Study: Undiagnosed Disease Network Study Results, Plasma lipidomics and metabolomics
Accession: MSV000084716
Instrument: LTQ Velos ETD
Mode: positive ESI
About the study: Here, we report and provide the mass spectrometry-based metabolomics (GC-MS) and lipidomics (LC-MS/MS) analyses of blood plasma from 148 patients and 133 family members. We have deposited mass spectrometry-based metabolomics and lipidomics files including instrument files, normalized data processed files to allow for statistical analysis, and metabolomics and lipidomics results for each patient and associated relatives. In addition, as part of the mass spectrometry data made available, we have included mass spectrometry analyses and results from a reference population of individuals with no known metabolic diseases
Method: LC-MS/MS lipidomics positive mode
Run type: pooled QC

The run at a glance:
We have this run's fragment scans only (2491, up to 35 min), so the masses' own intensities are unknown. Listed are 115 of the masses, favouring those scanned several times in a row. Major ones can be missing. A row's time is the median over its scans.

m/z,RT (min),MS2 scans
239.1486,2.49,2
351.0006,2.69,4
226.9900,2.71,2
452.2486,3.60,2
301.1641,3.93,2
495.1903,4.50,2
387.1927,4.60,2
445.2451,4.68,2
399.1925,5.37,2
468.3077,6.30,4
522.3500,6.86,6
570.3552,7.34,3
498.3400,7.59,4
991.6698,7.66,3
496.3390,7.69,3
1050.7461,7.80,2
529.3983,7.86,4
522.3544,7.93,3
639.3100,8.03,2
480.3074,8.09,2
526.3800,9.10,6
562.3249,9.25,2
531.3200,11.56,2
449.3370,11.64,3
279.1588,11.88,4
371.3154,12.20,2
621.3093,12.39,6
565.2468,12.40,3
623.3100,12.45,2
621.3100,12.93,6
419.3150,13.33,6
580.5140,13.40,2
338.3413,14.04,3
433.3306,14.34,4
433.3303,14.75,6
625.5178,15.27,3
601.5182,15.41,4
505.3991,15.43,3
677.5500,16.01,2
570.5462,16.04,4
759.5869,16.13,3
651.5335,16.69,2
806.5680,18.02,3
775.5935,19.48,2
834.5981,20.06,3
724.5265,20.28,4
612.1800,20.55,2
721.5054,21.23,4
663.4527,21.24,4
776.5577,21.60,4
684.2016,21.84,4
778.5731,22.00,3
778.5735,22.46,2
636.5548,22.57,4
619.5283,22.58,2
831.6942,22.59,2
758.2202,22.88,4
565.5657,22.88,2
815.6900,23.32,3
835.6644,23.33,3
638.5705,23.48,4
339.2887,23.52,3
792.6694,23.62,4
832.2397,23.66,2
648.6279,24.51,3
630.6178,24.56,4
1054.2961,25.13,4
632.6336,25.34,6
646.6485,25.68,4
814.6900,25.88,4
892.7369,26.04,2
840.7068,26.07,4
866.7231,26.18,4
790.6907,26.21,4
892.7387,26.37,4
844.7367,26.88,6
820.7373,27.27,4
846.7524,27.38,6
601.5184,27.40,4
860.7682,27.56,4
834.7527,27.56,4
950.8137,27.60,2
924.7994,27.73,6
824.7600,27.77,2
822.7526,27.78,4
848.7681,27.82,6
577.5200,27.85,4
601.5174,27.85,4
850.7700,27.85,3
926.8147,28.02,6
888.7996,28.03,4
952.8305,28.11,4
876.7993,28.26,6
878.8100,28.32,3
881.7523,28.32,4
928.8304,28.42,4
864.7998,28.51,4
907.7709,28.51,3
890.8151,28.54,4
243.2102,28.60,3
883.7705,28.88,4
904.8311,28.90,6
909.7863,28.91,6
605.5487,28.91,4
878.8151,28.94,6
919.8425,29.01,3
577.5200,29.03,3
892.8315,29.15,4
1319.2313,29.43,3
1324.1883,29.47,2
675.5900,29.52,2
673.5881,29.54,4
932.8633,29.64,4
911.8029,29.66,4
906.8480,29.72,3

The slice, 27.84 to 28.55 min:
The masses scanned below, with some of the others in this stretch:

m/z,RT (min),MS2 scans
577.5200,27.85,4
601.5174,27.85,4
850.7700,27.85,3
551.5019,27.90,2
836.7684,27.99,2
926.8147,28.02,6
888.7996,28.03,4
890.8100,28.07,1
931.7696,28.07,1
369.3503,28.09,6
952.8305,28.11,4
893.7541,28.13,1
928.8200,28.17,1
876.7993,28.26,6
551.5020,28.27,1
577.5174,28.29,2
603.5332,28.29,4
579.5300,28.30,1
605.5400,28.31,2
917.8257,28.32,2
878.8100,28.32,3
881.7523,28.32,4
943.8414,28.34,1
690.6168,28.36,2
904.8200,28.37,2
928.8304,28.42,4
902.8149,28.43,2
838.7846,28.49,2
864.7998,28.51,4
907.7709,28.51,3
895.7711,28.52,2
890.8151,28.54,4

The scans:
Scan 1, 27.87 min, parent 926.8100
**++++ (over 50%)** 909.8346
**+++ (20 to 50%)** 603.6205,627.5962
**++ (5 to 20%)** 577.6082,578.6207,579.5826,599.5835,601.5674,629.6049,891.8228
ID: Ion formula probably C59H106NO6+. The selected precursor is its M+2 isotope peak.

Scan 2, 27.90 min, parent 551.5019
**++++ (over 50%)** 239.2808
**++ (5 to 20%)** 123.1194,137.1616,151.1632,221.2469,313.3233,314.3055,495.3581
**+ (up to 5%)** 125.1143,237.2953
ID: Ion formula C35H67O4+; adduct and structure open. A better scan would help confirm this.

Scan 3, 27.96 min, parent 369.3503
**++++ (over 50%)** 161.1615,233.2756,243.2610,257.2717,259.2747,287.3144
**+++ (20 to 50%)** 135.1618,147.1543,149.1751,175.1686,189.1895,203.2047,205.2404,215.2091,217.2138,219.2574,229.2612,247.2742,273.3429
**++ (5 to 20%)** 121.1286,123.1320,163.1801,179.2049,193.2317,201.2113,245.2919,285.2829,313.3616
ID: Ion formula probably C27H45+. A better scan would help confirm this. Much of the strong signal is not assigned to this ion.

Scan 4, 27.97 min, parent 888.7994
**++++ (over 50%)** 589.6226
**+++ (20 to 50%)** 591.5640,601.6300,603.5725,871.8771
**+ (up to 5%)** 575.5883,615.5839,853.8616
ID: Ion formula C56H106NO6+; adduct and structure open. A better scan would help confirm this.

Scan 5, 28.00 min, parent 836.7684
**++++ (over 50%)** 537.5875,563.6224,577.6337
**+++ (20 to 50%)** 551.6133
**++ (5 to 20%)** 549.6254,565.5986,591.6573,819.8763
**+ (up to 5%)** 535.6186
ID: Ion formula C52H102NO6+; adduct and structure open. A better scan would help confirm this.

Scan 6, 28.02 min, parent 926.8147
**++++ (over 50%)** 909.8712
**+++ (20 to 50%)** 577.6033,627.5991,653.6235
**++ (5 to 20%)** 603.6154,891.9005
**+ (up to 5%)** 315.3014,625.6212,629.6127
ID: Ion formula probably C59H108NO6+.

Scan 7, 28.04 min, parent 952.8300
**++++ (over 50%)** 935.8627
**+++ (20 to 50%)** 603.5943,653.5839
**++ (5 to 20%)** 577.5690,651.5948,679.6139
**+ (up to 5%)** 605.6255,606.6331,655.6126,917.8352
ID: Ion formula probably C61H110NO6+. A better scan would help confirm this. Much of the strong signal is not assigned to this ion.

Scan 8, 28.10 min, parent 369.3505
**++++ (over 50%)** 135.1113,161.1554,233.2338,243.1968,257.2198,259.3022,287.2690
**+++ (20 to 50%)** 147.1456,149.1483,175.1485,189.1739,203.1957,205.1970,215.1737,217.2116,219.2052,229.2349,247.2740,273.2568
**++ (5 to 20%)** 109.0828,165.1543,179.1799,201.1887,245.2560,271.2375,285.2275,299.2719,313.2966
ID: Ion formula probably C27H45+. A better scan would help confirm this. Much of the strong signal is not assigned to this ion.

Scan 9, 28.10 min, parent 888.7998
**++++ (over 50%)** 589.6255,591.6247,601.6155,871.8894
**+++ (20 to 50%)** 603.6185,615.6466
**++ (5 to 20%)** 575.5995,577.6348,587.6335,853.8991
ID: Ion formula C56H106NO6+; adduct and structure open. A better scan would help confirm this.

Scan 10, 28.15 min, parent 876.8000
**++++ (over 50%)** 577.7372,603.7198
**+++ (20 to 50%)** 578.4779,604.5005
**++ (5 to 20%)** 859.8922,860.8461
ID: Ion formula C55H106NO6+; adduct and structure open. A better scan would help confirm this.

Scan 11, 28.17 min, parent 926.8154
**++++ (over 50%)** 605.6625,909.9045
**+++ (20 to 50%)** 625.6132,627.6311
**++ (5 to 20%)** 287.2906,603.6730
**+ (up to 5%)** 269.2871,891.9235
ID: Ion formula probably C59H108NO6+.

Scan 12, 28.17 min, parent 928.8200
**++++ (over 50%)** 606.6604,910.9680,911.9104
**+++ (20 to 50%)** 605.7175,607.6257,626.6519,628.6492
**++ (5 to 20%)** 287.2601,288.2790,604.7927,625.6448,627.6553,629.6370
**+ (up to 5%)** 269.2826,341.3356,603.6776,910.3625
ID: Ion formula probably C59H108NO6+. The selected precursor is its M+2 isotope peak.

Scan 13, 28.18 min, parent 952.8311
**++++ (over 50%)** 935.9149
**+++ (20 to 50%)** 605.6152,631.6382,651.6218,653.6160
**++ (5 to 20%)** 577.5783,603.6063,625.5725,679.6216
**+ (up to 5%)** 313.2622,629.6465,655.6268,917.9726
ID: Ion formula probably C61H110NO6+. A better scan would help confirm this.

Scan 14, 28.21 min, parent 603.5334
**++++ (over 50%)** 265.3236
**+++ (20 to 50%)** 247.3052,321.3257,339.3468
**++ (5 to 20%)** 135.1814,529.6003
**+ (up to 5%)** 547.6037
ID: Ion formula C39H71O4+; adduct and structure open. A better scan would help confirm this.

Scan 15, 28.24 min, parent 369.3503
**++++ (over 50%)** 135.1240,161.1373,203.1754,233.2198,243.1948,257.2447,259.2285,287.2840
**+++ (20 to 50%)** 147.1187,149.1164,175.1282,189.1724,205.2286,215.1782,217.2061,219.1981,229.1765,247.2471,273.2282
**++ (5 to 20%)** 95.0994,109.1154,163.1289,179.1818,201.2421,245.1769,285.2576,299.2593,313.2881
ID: Ion formula C27H45+; adduct and structure open. A better scan would help confirm this. Much of the strong signal is not assigned to this ion.

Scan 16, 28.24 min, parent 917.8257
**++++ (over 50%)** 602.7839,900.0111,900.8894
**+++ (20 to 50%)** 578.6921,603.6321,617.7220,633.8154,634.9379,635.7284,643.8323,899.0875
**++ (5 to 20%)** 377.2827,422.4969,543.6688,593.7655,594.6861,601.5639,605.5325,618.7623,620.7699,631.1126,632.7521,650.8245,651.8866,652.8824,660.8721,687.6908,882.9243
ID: Ion formula probably C57H109N2O6+. Another ion of the same compound would help confirm this.

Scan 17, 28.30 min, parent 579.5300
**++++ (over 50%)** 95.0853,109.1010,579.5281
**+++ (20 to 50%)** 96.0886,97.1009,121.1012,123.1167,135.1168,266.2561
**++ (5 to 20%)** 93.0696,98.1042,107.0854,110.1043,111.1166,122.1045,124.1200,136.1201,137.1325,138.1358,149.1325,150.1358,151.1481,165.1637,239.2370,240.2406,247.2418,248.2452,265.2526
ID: Small ions: 165.1637 C12H21+, 151.1481 C11H19+, 149.1325 C11H17+, 137.1325 C10H17+, 135.1168 C10H15+, 123.1167 C9H15+, 121.1012 C9H13+, 111.1166 C8H15+, 109.1010 C8H13+, 107.0854 C8H11+, 97.1009 C7H13+, 95.0853 C7H11+, 93.0696 C7H9+. Formula: undetermined. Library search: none.

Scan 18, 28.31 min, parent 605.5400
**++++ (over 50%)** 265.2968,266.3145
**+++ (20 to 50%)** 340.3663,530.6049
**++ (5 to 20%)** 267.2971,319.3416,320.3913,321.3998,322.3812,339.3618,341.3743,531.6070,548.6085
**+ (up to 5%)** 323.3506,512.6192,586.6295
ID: Ion formula probably C39H71O4+. The selected precursor is its M+2 isotope peak.

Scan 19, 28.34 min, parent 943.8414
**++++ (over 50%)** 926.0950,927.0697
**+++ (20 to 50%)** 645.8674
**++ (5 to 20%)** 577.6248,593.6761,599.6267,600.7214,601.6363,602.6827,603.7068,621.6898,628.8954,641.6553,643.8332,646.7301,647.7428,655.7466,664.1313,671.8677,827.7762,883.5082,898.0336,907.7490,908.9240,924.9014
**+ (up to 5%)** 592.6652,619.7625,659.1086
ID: Ion formula probably C59H111N2O6+. Another ion of the same compound would help confirm this. Much of the strong signal is not assigned to this ion.

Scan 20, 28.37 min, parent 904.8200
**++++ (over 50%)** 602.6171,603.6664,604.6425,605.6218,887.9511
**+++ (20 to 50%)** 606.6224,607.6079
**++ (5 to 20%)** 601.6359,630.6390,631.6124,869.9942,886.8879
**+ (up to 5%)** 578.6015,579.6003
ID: Ion formula probably C57H108NO6+. The selected precursor is its M+2 isotope peak.

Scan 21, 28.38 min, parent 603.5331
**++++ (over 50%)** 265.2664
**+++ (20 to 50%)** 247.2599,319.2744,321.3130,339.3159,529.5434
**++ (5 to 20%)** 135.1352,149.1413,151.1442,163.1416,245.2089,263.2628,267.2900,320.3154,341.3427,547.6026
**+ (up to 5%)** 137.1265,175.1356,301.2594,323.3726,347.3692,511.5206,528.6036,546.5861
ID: Ion formula probably C39H71O4+.

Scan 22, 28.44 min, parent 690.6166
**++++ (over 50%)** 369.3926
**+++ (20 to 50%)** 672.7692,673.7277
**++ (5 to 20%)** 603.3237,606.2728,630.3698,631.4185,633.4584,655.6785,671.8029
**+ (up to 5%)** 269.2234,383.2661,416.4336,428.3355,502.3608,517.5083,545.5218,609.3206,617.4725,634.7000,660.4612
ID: Ion formula probably C47H80NO2+. A better scan would help confirm this. Much of the strong signal is not assigned to this ion.

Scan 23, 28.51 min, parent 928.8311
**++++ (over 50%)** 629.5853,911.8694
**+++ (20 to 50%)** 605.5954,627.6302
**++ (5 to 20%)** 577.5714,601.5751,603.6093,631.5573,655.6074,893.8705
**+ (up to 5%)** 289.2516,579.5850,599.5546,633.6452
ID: Ion formula probably C59H110NO6+.

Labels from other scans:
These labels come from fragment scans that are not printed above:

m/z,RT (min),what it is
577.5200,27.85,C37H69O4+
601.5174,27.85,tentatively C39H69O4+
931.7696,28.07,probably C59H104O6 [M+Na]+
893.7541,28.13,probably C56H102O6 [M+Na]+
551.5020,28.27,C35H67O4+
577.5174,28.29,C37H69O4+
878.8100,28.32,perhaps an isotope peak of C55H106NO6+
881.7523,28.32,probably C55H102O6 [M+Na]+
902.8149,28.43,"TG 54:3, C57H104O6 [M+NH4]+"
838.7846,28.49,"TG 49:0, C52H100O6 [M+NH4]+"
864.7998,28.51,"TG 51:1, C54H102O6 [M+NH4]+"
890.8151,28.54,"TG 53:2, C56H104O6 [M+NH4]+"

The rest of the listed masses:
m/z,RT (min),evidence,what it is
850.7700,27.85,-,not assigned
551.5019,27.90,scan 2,probably C35H67O4+
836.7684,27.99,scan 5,probably C52H102NO6+
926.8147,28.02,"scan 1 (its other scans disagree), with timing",probably [M+NH4]+ of the molecule that gives 931.7696 (C59H104O6)
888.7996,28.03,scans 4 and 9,probably C56H106NO6+
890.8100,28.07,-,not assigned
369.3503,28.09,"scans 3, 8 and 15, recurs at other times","tentatively C27H45+ (the spectrum may be mixed) (perhaps background, or a peak's tail)"
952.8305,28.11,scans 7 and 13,tentatively C61H110NO6+ (the spectrum may be mixed)
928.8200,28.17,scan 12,perhaps an isotope peak of C59H108NO6+
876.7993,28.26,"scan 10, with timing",probably [M+NH4]+ of the molecule that gives 881.7523 (C55H102O6)
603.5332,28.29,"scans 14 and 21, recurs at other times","probably C39H71O4+ (perhaps background, or a peak's tail)"
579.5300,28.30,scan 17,not assigned
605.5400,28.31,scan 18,perhaps an isotope peak of C39H71O4+
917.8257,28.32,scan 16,tentatively C57H109N2O6+
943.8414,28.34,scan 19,tentatively C59H111N2O6+ (the spectrum may be mixed)
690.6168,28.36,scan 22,tentatively C47H80NO2+ (the spectrum may be mixed)
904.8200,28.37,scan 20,perhaps an isotope peak of C57H108NO6+
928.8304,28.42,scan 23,tentatively C59H110NO6+
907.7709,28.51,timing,probably [M+Na]+ of the molecule that gives 902.8149 (TG 54:3)
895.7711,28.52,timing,probably [M+Na]+ of the molecule that gives 890.8151 (TG 53:2)

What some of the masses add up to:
- At 28.07 min, 2 masses probably come from one molecule, C59H104O6: 931.7696 [M+Na]+ and 926.8147 [M+NH4]+.
- At 28.32 min, 2 masses probably come from one molecule, C55H102O6: 881.7523 [M+Na]+ and 876.7993 [M+NH4]+.
- At 28.43 min, 2 masses probably come from one molecule, TG 54:3 (C57H104O6): 902.8149 [M+NH4]+ and 907.7709 [M+Na]+.
- At 28.54 min, 2 masses probably come from one molecule, TG 53:2 (C56H104O6): 890.8151 [M+NH4]+ and 895.7711 [M+Na]+.